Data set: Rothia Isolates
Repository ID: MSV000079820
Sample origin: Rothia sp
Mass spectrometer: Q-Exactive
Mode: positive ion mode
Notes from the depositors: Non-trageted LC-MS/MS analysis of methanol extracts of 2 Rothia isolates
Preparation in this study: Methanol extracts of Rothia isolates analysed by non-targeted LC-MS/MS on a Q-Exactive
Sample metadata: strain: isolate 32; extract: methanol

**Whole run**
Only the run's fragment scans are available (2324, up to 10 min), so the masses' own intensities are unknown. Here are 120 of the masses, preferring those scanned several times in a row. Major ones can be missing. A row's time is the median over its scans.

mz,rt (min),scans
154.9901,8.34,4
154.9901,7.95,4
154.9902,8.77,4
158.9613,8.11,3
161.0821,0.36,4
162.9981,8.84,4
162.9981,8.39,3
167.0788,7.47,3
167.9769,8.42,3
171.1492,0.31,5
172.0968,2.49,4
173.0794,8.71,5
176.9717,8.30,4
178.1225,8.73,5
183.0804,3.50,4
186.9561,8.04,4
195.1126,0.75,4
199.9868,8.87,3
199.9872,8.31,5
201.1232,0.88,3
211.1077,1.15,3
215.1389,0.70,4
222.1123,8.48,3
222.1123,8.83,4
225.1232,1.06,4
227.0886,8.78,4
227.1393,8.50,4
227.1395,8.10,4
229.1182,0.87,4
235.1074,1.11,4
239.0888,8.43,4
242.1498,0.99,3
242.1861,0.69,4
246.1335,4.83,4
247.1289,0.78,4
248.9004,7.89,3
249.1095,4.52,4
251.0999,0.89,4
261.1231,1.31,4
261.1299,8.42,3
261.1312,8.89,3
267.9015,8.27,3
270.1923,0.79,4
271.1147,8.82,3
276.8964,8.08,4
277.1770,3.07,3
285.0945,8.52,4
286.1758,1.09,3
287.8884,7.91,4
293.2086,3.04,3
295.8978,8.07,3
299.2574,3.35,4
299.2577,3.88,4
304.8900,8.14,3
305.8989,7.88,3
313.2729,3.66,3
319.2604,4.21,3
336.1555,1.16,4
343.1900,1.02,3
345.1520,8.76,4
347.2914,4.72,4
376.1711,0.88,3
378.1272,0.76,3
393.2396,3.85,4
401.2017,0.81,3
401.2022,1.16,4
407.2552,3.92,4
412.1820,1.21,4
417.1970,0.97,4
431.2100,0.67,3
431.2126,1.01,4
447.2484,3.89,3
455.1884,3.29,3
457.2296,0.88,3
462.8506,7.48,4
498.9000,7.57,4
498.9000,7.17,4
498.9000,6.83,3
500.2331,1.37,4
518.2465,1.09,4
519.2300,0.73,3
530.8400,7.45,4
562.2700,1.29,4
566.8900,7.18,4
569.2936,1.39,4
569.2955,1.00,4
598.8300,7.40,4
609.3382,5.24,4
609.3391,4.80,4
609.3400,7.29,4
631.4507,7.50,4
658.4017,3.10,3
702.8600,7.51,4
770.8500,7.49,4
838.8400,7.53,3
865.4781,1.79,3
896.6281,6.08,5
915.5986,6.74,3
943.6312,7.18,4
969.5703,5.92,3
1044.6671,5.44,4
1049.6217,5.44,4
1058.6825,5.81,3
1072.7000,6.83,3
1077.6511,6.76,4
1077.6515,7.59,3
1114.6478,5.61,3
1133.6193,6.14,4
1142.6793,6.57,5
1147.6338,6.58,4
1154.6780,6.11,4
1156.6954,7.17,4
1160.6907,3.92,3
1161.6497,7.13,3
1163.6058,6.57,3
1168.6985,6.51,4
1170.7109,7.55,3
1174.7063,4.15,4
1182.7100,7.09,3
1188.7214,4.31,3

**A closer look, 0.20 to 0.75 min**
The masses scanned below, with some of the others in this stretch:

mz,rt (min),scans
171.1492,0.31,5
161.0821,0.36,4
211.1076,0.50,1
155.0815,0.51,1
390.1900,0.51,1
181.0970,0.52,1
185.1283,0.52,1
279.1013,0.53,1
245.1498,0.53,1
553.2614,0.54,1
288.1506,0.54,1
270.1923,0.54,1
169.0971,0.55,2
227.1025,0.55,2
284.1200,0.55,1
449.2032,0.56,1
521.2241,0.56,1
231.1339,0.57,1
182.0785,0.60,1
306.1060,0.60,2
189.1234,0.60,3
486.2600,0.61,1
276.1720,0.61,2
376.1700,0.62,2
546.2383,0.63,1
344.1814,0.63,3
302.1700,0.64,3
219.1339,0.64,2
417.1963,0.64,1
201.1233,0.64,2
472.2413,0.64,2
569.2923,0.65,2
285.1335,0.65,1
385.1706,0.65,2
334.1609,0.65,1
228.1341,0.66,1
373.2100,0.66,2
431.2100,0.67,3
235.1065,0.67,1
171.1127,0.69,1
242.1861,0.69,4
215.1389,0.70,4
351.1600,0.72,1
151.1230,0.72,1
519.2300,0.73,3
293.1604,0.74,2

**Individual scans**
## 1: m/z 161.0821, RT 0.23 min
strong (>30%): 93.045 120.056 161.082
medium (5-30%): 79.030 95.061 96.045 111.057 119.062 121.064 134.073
Ion formula C8H9N4+; adduct and structure open. Estimated probability 0.97.
Peak assignments:
- 79.030 = C4H3N2+ (loss of C4H6N2)
- 93.045 = C5H5N2+ (loss of C3H4N2)
- 95.061 = C5H7N2+ (loss of C3H2N2)
- 120.056 = C6H6N3+ (loss of C2H3N)
- 121.064 = C6H7N3+•
- 161.082 = C8H9N4+ precursor

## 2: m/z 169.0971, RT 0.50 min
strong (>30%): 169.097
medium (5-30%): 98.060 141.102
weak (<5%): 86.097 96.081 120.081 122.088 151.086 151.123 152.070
Ion formula C8H13N2O2+; adduct and structure open. Estimated probability 1.00.
Peak assignments:
- 86.097 = C5H12N+ (loss of C3HNO2)
- 96.081 = C6H10N+ (loss of C2H3NO2)
- 98.060 = C5H8NO+ (loss of C3H5NO)
- 141.102 = C7H13N2O+ (loss of CO)
- 151.086 = C8H11N2O+ (loss of H2O)
- 152.070 = C8H10NO2+ (loss of NH3)
- 169.097 = C8H13N2O2+ precursor

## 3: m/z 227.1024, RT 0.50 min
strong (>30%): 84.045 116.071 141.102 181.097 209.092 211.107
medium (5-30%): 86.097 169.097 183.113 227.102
Ion formula C10H15N2O4+; adduct and structure open. Possibly formed in the source. Estimated probability 1.00.
Peak assignments:
- 84.045 = C4H6NO+ (loss of C6H9NO3)
- 86.097 = C5H12N+ (loss of C5H3NO4)
- 116.071 = C5H10NO2+ (loss of C5H5NO2)
- 141.102 = C7H13N2O+ (loss of C3H2O3)
- 169.097 = C8H13N2O2+ (loss of C2H2O2)
- 181.097 = C9H13N2O2+ (loss of CH2O2)
- 183.113 = C9H15N2O2+ (loss of CO2)
- 209.092 = C10H13N2O3+ (loss of H2O)
- 227.102 = C10H15N2O4+ precursor

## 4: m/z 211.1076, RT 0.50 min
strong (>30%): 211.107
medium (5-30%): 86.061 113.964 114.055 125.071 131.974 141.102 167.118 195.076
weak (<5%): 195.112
C10H15N2O3+; most likely C10H14N2O3 as [M+H]+. No structure assigned. Estimated probability 0.79.
Candidates for C10H14N2O3 [M+H]+, with the chance of each:
- Cyclic-Pro-hyp, O=C1C2CC(O)CN2C(=O)C2CCCN12: 31%
- other: 69%
Peak assignments:
- 86.061 = C4H8NO+ (loss of C6H7NO2)
- 114.055 = C5H8NO2+ (loss of C5H7NO)
- 125.071 = C6H9N2O+ (loss of C4H6O2)
- 141.102 = C7H13N2O+ (loss of C3H2O2)
- 167.118 = C9H15N2O+ (loss of CO2)
- 195.076 = C9H11N2O3+ (loss of CH4)
- 211.107 = C10H15N2O3+ precursor

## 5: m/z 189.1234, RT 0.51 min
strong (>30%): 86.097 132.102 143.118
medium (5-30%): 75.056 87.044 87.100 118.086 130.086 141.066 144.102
Ion formula C8H17N2O3+; adduct and structure open. Estimated probability 1.00. Likely class: Carboxylic acids and derivatives.
Peak assignments:
- 75.056 = C2H7N2O+ (loss of C6H10O2)
- 86.097 = C5H12N+ (loss of C3H5NO3)
- 87.044 = C4H7O2+ (loss of C4H10N2O)
- 118.086 = C5H12NO2+ (loss of C3H5NO)
- 130.086 = C6H12NO2+ (loss of C2H5NO)
- 132.102 = C6H14NO2+ (loss of C2H3NO)
- 141.066 = C6H9N2O2+
- 143.118 = C7H15N2O+ (loss of CH2O2)
- 144.102 = C7H14NO2+ (loss of CH3NO)

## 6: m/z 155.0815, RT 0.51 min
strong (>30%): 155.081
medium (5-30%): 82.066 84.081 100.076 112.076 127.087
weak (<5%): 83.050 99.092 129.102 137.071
Ion formula C7H11N2O2+; adduct and structure open. Estimated probability 1.00.
Peak assignments:
- 82.066 = C5H8N+ (loss of C2H3NO2)
- 83.050 = C5H7O+ (loss of C2H4N2O)
- 84.081 = C5H10N+ (loss of C2HNO2)
- 99.092 = C5H11N2+ (loss of C2O2)
- 100.076 = C5H10NO+ (loss of C2HNO)
- 112.076 = C6H10NO+ (loss of HNCO)
- 127.087 = C6H11N2O+ (loss of CO)
- 137.071 = C7H9N2O+ (loss of H2O)
- 155.081 = C7H11N2O2+ precursor

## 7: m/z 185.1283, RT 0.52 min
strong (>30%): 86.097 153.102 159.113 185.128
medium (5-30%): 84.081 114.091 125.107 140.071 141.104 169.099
C9H17N2O2+; most likely C9H16N2O2 as [M+H]+. No structure assigned. Estimated probability 0.84.
Peak assignments:
- 84.081 = C5H10N+ (loss of C4H7NO2)
- 86.097 = C5H12N+ (loss of C4H5NO2)
- 114.091 = C6H12NO+ (loss of C3H5NO)
- 125.107 = C7H13N2+ (loss of C2H4O2)
- 140.071 = C7H10NO2+ (loss of C2H7N)
- 153.102 = C8H13N2O+ (loss of CH4O)
- 159.113 = C7H15N2O2+ (loss of C2H2)
- 185.128 = C9H17N2O2+ precursor

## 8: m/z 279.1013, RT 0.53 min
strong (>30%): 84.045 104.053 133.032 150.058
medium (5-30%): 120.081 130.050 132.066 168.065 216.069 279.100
Putatively gamma-Glutamylmethionine (C10H18N2O5S, [M+H]+): CSCCC(N=C(O)CCC(N)C(=O)O)C(=O)O.
Peak assignments:
- 84.045 = C4H6NO+ (loss of C6H13NO4S)
- 104.053 = C4H10NS+ (loss of C6H9NO5)
- 130.050 = C5H8NO3+ (loss of C5H11NO2S)
- 133.032 = C5H9O2S+ from *C(CCSC)C(=O)O
- 150.058 = C5H12NO2S+ (loss of C5H7NO3)
- 168.065 = C8H10NO3+
- 216.069 = C9H14NO3S+ (loss of CH5NO2)
- 279.100 = C10H19N2O5S+ precursor

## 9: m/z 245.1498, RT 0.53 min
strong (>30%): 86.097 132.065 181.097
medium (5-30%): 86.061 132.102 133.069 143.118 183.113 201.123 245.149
C11H21N2O4+; most likely C11H20N2O4 as [M+H]+. No structure assigned. Estimated probability 0.97.
Candidates for C11H20N2O4 [M+H]+, with the chance of each:
- isoleucyl-hydroxyproline, CCC(C)C(N)C(=O)N1CC(O)CC1C(=O)O: 15%
- CC(C)CC(N)C(=O)N1CC(O)CC1C(=O)O: 14%
- other: 71%
Peak assignments:
- 86.061 = C4H8NO+ (loss of C7H13NO3)
- 86.097 = C5H12N+ (loss of C6H9NO4)
- 132.065 = C5H10NO3+ (loss of C6H11NO)
- 132.102 = C6H14NO2+ (loss of C5H7NO2)
- 143.118 = C7H15N2O+ (loss of C4H6O3)
- 181.097 = C9H13N2O2+
- 183.113 = C9H15N2O2+ (loss of C2H6O2)
- 201.123 = C9H17N2O3+ (loss of C2H4O)
- 245.149 = C11H21N2O4+ precursor

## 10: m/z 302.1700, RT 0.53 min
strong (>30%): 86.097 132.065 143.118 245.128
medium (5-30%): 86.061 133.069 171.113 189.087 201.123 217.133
C13H24N3O5+; most likely C13H23N3O5 as [M+H]+. No structure assigned. Estimated probability 0.95. Likely class: Carboxylic acids and derivatives.
Candidates for C13H23N3O5 [M+H]+, with the chance of each:
- CC(C)CC(NC(=O)CN)C(=O)N1CC(O)CC1C(=O)O: 27%
- CCC(C)C(NC(=O)CN)C(=O)N1CC(O)CC1C(=O)O (in silico): 6%
- other: 67%
Peak assignments:
- 86.061 = C4H8NO+
- 86.097 = C5H12N+
- 132.065 = C5H10NO3+ (loss of C8H14N2O2)
- 143.118 = C7H15N2O+ (loss of C6H9NO4)
- 171.113 = C8H15N2O2+ (loss of C5H9NO3)
- 189.087 = C7H13N2O4+ (loss of C6H11NO)
- 201.123 = C9H17N2O3+ (loss of C4H7NO2)

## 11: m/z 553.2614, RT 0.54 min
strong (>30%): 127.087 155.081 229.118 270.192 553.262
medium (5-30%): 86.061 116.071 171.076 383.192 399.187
[M+H]+ of C24H36N6O9; a weak lead is NCC(=O)N1CCCC1C(=O)N1CC(O)CC1C(=O)NCC(=O)N1CCCC1C(=O)N1CC(O)CC1C(=O)O or something close to it. Estimated probability 0.52. Likely class: Carboxylic acids and derivatives.
Peak assignments:
- 86.061 = C4H8NO+
- 116.071 = C5H10NO2+
- 127.087 = C6H11N2O+
- 155.081 = C7H11N2O2+
- 171.076 = C7H11N2O3+
- 229.118 = C10H17N2O4+
- 270.192 = C12H24N5O2+
- 383.192 = C17H27N4O6+ (loss of C7H10N2O3)
- 399.187 = C17H27N4O7+ (loss of C7H10N2O2)
- 553.262 = C24H37N6O9+ precursor

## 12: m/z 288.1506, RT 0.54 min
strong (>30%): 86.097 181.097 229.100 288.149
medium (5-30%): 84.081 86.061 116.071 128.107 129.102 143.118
Low-mass fragments fit 143.118 C7H15N2O+, 129.102 C6H13N2O+, 86.097 C5H12N+, 86.061 C4H8NO+, 84.081 C5H10N+.

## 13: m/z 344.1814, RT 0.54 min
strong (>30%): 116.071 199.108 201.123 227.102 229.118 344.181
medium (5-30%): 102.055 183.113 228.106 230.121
Ion formula C15H26N3O6+; adduct and structure open. Estimated probability 1.00. Likely class: Carboxylic acids and derivatives.
Peak assignments:
- 102.055 = C4H8NO2+
- 116.071 = C5H10NO2+
- 183.113 = C9H15N2O2+ (loss of C6H11NO4)
- 199.108 = C9H15N2O3+ (loss of C6H11NO3)
- 201.123 = C9H17N2O3+ (loss of C6H9NO3)
- 227.102 = C10H15N2O4+ (loss of C5H11NO2)
- 229.118 = C10H17N2O4+ (loss of C5H9NO2)
- 344.181 = C15H26N3O6+ precursor

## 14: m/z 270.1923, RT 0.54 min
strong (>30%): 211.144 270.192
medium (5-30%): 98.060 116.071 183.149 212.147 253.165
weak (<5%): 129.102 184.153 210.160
Ion formula C12H24N5O2+; adduct and structure open. Estimated probability 1.00.
Peak assignments:
- 98.060 = C5H8NO+ (loss of C7H16N4O)
- 116.071 = C5H10NO2+ (loss of C7H14N4)
- 183.149 = C10H19N2O+ (loss of C2H5N3O)
- 211.144 = C11H19N2O2+ (loss of CH5N3)
- 253.165 = C12H21N4O2+ (loss of NH3)
- 270.192 = C12H24N5O2+ precursor

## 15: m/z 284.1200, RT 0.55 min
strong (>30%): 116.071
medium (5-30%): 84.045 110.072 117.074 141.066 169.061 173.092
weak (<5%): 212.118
Low-mass fragments fit 173.092 C7H13N2O3+, 141.066 C6H9N2O2+, 116.071 C5H10NO2+, 110.072 C5H8N3+, 84.045 C4H6NO+.

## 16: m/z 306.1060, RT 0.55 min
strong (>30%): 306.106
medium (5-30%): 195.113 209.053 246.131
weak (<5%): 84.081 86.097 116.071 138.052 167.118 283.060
C12H17N3NaO5+; most likely C12H17N3O5 as [M+Na]+. No structure assigned. Estimated probability 0.97.
Candidates for C12H17N3O5 [M+Na]+, with the chance of each:
- O=C1CCC(C(=O)NCC(=O)N2CCCC2C(=O)O)N1: 49%
- other: 51%
Peak assignments:
- 84.081 = C5H10N+
- 86.097 = C5H12N+
- 116.071 = C5H10NO2+ (loss of C7H7N2NaO3)
- 138.052 = C5H9NNaO2+ (loss of C7H8N2O3)
- 167.118 = C9H15N2O+ (loss of C3H2NNaO4)
- 195.113 = C10H15N2O2+ (loss of C2H2NNaO3)
- 209.053 = C7H10N2NaO4+ (loss of C5H7NO)
- 306.106 = C12H17N3NaO5+ precursor

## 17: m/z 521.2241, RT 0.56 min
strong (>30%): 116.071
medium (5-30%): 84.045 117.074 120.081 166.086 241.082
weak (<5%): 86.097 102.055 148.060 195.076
C24H33N4O9+; most likely C24H32N4O9 as [M+H]+. No structure assigned. Estimated probability 0.77.
Peak assignments:
- 84.045 = C4H6NO+
- 102.055 = C4H8NO2+
- 116.071 = C5H10NO2+
- 120.081 = C8H10N+
- 148.060 = C5H10NO4+
- 166.086 = C9H12NO2+
- 241.082 = C10H13N2O5+

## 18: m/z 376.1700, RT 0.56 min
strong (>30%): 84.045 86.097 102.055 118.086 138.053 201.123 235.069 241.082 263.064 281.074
C15H26N3O8+; most likely C15H25N3O8 as [M+H]+. No structure assigned. Estimated probability 0.93.
Peak assignments:
- 84.045 = C4H6NO+
- 86.097 = C5H12N+
- 102.055 = C4H8NO2+
- 118.086 = C5H12NO2+
- 201.123 = C9H17N2O3+ (loss of C6H9NO5)
- 241.082 = C10H13N2O5+ (loss of C5H13NO3)
- 263.064 = C9H13NO8+•

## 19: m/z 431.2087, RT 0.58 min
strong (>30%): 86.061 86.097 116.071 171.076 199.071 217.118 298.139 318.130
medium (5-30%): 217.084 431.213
Low-mass fragments fit 171.076 C7H11N2O3+, 116.071 C5H10NO2+, 86.097 C5H12N+, 86.061 C4H8NO+.

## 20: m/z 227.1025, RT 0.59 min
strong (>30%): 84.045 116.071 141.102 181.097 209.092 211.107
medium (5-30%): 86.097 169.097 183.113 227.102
Ion formula C10H15N2O4+; adduct and structure open. Possibly formed in the source. Estimated probability 0.91.
Peak assignments:
- 84.045 = C4H6NO+ (loss of C6H9NO3)
- 86.097 = C5H12N+ (loss of C5H3NO4)
- 116.071 = C5H10NO2+ (loss of C5H5NO2)
- 141.102 = C7H13N2O+ (loss of C3H2O3)
- 169.097 = C8H13N2O2+ (loss of C2H2O2)
- 181.097 = C9H13N2O2+ (loss of CH2O2)
- 183.113 = C9H15N2O2+ (loss of CO2)
- 209.092 = C10H13N2O3+ (loss of H2O)
- 227.102 = C10H15N2O4+ precursor

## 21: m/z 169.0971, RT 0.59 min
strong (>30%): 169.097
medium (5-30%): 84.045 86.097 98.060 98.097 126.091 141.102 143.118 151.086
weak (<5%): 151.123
Ion formula C8H13N2O2+; adduct and structure open. Possibly formed in the source. Estimated probability 0.99.
Peak assignments:
- 84.045 = C4H6NO+ (loss of C4H7NO)
- 86.097 = C5H12N+ (loss of C3HNO2)
- 98.060 = C5H8NO+ (loss of C3H5NO)
- 98.097 = C6H12N+ (loss of C2HNO2)
- 126.091 = C7H12NO+ (loss of HNCO)
- 141.102 = C7H13N2O+ (loss of CO)
- 151.086 = C8H11N2O+ (loss of H2O)
- 169.097 = C8H13N2O2+ precursor

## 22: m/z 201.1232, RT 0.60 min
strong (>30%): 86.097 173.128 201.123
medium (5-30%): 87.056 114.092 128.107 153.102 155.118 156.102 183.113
Ion formula C9H17N2O3+; adduct and structure open. Estimated probability 1.00.
Peak assignments:
- 86.097 = C5H12N+ (loss of C4H5NO3)
- 87.056 = C3H7N2O+ (loss of C6H10O2)
- 114.092 = C6H12NO+ (loss of C3H5NO2)
- 128.107 = C7H14NO+ (loss of C2H3NO2)
- 153.102 = C8H13N2O+ (loss of CH4O2)
- 155.118 = C8H15N2O+ (loss of CH2O2)
- 156.102 = C8H14NO2+ (loss of CH3NO)
- 173.128 = C8H17N2O2+ (loss of CO)
- 183.113 = C9H15N2O2+ (loss of H2O)
- 201.123 = C9H17N2O3+ precursor

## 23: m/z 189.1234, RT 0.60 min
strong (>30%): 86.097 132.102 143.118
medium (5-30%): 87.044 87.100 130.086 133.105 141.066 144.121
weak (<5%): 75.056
Ion formula C8H17N2O3+; adduct and structure open. Estimated probability 1.00.
Peak assignments:
- 75.056 = C2H7N2O+ (loss of C6H10O2)
- 86.097 = C5H12N+ (loss of C3H5NO3)
- 87.044 = C4H7O2+ (loss of C4H10N2O)
- 130.086 = C6H12NO2+ (loss of C2H5NO)
- 132.102 = C6H14NO2+ (loss of C2H3NO)
- 141.066 = C6H9N2O2+
- 143.118 = C7H15N2O+ (loss of CH2O2)

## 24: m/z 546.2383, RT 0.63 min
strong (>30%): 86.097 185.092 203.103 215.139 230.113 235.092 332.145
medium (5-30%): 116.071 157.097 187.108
Ion formula probably C22H36N5O11+. A better scan would help confirm this. Estimated probability 0.54.
Peak assignments:
- 86.097 = C5H12N+
- 116.071 = C5H10NO2+
- 157.097 = C7H13N2O2+
- 185.092 = C8H13N2O3+
- 187.108 = C8H15N2O3+
- 203.103 = C8H15N2O4+
- 215.139 = C10H19N2O3+
- 230.113 = C9H16N3O4+
- 235.092 = C8H15N2O6+
- 332.145 = C13H22N3O7+

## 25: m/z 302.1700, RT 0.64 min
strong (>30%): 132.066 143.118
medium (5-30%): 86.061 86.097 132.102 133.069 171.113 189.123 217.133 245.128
C13H24N3O5+; most likely C13H23N3O5 as [M+H]+. No structure assigned. Estimated probability 0.96. Likely class: Carboxylic acids and derivatives.
Candidates for C13H23N3O5 [M+H]+, with the chance of each:
- CC(C)CC(NC(=O)CN)C(=O)N1CC(O)CC1C(=O)O: 27%
- CCC(C)C(NC(=O)CN)C(=O)N1CC(O)CC1C(=O)O (in silico): 6%
- other: 67%
Peak assignments:
- 86.061 = C4H8NO+
- 86.097 = C5H12N+
- 132.066 = C5H10NO3+ (loss of C8H14N2O2)
- 132.102 = C6H14NO2+ (loss of C7H10N2O3)
- 143.118 = C7H15N2O+ (loss of C6H9NO4)
- 171.113 = C8H15N2O2+ (loss of C5H9NO3)
- 189.123 = C8H17N2O3+ (loss of C5H7NO2)

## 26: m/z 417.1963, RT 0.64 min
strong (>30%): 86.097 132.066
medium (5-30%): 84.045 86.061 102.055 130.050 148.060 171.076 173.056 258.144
C17H29N4O8+; most likely C17H28N4O8 as [M+H]+. No structure assigned. Estimated probability 0.98.
Candidates for C17H28N4O8 [M+H]+, with the chance of each:
- CCC(C)C(NC(=O)C(CC(=O)O)NC(=O)CN)C(=O)N1CC(O)CC1C(=O)O (in silico): 7%
- CC(C)CC(NC(=O)CNC(=O)C(N)CC(=O)O)C(=O)N1CC(O)CC1C(=O)O (in silico): 3%
- other: 90%
Peak assignments:
- 84.045 = C4H6NO+
- 86.061 = C4H8NO+
- 86.097 = C5H12N+
- 102.055 = C4H8NO2+
- 130.050 = C5H8NO3+
- 132.066 = C5H10NO3+
- 148.060 = C5H10NO4+
- 171.076 = C7H11N2O3+
- 173.056 = C6H9N2O4+
- 258.144 = C11H20N3O4+ (loss of C6H9NO4)

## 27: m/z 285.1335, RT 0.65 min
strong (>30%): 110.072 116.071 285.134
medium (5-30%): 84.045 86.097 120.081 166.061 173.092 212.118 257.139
[M+H]+ of C15H16N4O2; a weak lead is CYCLO(-HIS-PHE), O=C1NC(Cc2cnc[nH]2)C(=O)NC1Cc1ccccc1 or something close to it. Estimated probability 0.56.
Peak assignments:
- 84.045 = C4H6NO+
- 86.097 = C5H12N+ (loss of C10H5N3O2)
- 110.072 = C5H8N3+ (loss of C10H9NO2)
- 116.071 = C5H10NO2+ (loss of C10H7N3)
- 120.081 = C8H10N+ (loss of C7H7N3O2)
- 166.061 = C7H8N3O2+ (loss of C8H9N)
- 212.118 = C13H14N3+ (loss of C2H3NO2)
- 257.139 = C14H17N4O+ (loss of CO)
- 285.134 = C15H17N4O2+ precursor

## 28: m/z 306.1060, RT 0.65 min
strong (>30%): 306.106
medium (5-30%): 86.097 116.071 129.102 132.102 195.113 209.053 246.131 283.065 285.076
C12H17N3NaO5+; most likely C12H17N3O5 as [M+Na]+. No structure assigned. A better scan would help confirm this. Estimated probability 0.92.
Candidates for C12H17N3O5 [M+Na]+, with the chance of each:
- O=C1CCC(C(=O)NCC(=O)N2CCCC2C(=O)O)N1: 44%
- other: 56%
Peak assignments:
- 86.097 = C5H12N+
- 116.071 = C5H10NO2+ (loss of C7H7N2NaO3)
- 129.102 = C6H13N2O+ (loss of C6H4NNaO4)
- 132.102 = C6H14NO2+ (loss of C6H3N2NaO3)
- 195.113 = C10H15N2O2+ (loss of C2H2NNaO3)
- 209.053 = C7H10N2NaO4+ (loss of C5H7NO)
- 306.106 = C12H17N3NaO5+ precursor

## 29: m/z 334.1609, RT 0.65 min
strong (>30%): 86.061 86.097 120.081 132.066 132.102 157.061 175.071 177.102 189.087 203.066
C13H24N3O7+; most likely C13H23N3O7 as [M+H]+. No structure assigned. Estimated probability 0.81.
Candidates for C13H23N3O7 [M+H]+, with the chance of each:
- Ser-Asp-Leu, CC(C)CC(NC(=O)C(CC(=O)O)NC(=O)C(N)CO)C(=O)O: 15%
- Ser-Asp-Ile, CCC(C)C(NC(=O)C(CC(=O)O)NC(=O)C(N)CO)C(=O)O: 14%
- Asp-Ser-Ile, CCC(C)C(NC(=O)C(CO)NC(=O)C(N)CC(=O)O)C(=O)O: 5%
- Asp-Ser-Leu, CC(C)CC(NC(=O)C(CO)NC(=O)C(N)CC(=O)O)C(=O)O: 5%
- other: 61%
Peak assignments:
- 86.061 = C4H8NO+
- 86.097 = C5H12N+
- 120.081 = C8H10N+
- 132.066 = C5H10NO3+
- 132.102 = C6H14NO2+
- 157.061 = C6H9N2O3+ (loss of C7H15NO4)
- 175.071 = C6H11N2O4+ (loss of C7H13NO3)
- 177.102 = C10H13N2O+
- 189.087 = C7H13N2O4+ (loss of C6H11NO3)
- 203.066 = C7H11N2O5+ (loss of C6H13NO2)

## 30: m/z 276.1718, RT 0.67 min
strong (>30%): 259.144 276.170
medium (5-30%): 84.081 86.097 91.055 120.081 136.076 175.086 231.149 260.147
Ion formula C15H22N3O2+; adduct and structure open. Estimated probability 1.00.
Candidates for C15H21N3O2 [M+H]+, with the chance of each:
- 3-(4-aminobutyl)-6-benzylpiperazine-2,5-dione, NCCCCC1NC(=O)C(Cc2ccccc2)NC1=O: 41%
- other: 59%
Peak assignments:
- 84.081 = C5H10N+ (loss of C10H12N2O2)
- 86.097 = C5H12N+ (loss of C10H10N2O2)
- 91.055 = C7H7+ (loss of C8H15N3O2)
- 120.081 = C8H10N+ (loss of C7H12N2O2)
- 136.076 = C8H10NO+ (loss of C7H12N2O)
- 175.086 = C10H11N2O+ (loss of C5H11NO)
- 231.149 = C14H19N2O+ (loss of CH3NO)
- 259.144 = C15H19N2O2+ (loss of NH3)
- 276.170 = C15H22N3O2+ precursor

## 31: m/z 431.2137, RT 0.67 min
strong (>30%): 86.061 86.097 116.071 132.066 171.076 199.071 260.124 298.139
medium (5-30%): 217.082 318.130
C18H31N4O8+; most likely C18H30N4O8 as [M+H]+. No structure assigned. Estimated probability 0.97.
Peak assignments:
- 86.061 = C4H8NO+
- 86.097 = C5H12N+
- 116.071 = C5H10NO2+
- 132.066 = C5H10NO3+
- 171.076 = C7H11N2O3+
- 199.071 = C8H11N2O4+
- 217.082 = C8H13N2O5+
- 260.124 = C10H18N3O5+ (loss of C8H13NO3)
- 298.139 = C13H20N3O5+ (loss of C5H11NO3)
- 318.130 = C12H20N3O7+ (loss of C6H11NO)

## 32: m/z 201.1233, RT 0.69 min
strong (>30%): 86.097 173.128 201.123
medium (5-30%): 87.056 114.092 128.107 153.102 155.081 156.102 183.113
Ion formula C9H17N2O3+; adduct and structure open. Estimated probability 1.00.
Peak assignments:
- 86.097 = C5H12N+ (loss of C4H5NO3)
- 87.056 = C3H7N2O+ (loss of C6H10O2)
- 114.092 = C6H12NO+ (loss of C3H5NO2)
- 128.107 = C7H14NO+ (loss of C2H3NO2)
- 153.102 = C8H13N2O+ (loss of CH4O2)
- 155.081 = C7H11N2O2+ (loss of C2H6O)
- 156.102 = C8H14NO2+ (loss of CH3NO)
- 173.128 = C8H17N2O2+ (loss of CO)
- 183.113 = C9H15N2O2+ (loss of H2O)
- 201.123 = C9H17N2O3+ precursor

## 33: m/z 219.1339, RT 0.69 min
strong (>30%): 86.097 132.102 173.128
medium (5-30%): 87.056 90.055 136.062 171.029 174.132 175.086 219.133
Level 3: C9H18N2O4 | [M+H]+ | Serylleucine or isomer | CC(C)CC(NC(=O)C(N)CO)C(=O)O.
Peak assignments:
- 86.097 = C5H12N+ (loss of C4H7NO4)
- 87.056 = C3H7N2O+ (loss of C6H12O3)
- 132.102 = C6H14NO2+ (loss of C3H5NO2)
- 173.128 = C8H17N2O2+ (loss of CH2O2)
- 219.133 = C9H19N2O4+ precursor

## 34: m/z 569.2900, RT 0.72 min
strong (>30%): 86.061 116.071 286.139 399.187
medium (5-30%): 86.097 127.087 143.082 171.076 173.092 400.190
Ion formula probably C25H41N6O9+. Estimated probability 0.69. Likely class: Polypeptides.
Peak assignments:
- 86.061 = C4H8NO+
- 86.097 = C5H12N+
- 116.071 = C5H10NO2+
- 127.087 = C6H11N2O+
- 143.082 = C6H11N2O2+
- 171.076 = C7H11N2O3+
- 173.092 = C7H13N2O3+
- 286.139 = C12H20N3O5+
- 399.187 = C17H27N4O7+ (loss of C8H14N2O2)

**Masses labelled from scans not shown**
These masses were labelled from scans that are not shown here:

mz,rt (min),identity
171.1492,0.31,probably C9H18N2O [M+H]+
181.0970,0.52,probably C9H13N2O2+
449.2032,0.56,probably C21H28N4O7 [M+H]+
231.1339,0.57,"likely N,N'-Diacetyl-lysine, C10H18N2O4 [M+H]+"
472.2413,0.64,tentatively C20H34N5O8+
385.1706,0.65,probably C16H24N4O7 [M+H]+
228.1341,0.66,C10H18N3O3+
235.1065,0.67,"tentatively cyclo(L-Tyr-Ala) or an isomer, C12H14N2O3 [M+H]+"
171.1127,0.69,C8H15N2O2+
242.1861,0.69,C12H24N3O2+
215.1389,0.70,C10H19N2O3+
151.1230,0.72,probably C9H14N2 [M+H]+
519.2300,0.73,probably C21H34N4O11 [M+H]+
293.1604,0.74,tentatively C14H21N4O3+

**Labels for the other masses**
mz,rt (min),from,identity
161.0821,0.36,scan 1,C8H9N4+
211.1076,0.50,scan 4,probably C10H14N2O3 [M+H]+
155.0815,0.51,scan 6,C7H11N2O2+
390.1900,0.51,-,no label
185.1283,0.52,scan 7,probably C9H16N2O2 [M+H]+
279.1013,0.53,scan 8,"putatively gamma-Glutamylmethionine, C10H18N2O5S [M+H]+"
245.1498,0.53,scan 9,probably C11H20N2O4 [M+H]+
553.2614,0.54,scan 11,"tentatively NCC(=O)N1CCCC1C(=O)N1CC(O)CC1C(=O)NCC(=O)N1CCCC1C(=O)N1CC(O)CC1C(=O)O or an isomer, C24H36N6O9 [M+H]+"
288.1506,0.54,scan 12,no label
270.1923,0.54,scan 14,C12H24N5O2+
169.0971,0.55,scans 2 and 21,C8H13N2O2+
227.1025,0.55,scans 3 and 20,C10H15N2O4+
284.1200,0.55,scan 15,no label
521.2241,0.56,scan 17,probably C24H32N4O9 [M+H]+
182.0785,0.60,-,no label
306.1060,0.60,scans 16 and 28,probably C12H17N3O5 [M+Na]+
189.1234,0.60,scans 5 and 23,C8H17N2O3+
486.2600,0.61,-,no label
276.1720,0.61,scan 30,C15H22N3O2+
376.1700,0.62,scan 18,probably C15H25N3O8 [M+H]+
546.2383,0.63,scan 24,tentatively C22H36N5O11+
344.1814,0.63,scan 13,C15H26N3O6+
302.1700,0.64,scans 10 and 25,probably C13H23N3O5 [M+H]+
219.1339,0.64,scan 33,"tentatively Serylleucine or an isomer, C9H18N2O4 [M+H]+"
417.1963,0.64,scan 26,probably C17H28N4O8 [M+H]+
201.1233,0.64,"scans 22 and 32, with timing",probably [M+H-H2O]+ of the molecule that gives 219.1339 (tentatively Serylleucine or an isomer)
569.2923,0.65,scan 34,tentatively C25H41N6O9+
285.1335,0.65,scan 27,"tentatively CYCLO(-HIS-PHE) or an isomer, C15H16N4O2 [M+H]+"
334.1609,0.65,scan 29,probably C13H23N3O7 [M+H]+
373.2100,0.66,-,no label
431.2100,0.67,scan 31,probably C18H30N4O8 [M+H]+
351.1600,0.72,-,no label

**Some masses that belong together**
- At 0.64 min, 2 masses probably come from one molecule, tentatively Serylleucine or an isomer (C9H18N2O4): 219.1339 [M+H]+ and 201.1233 [M+H-H2O]+.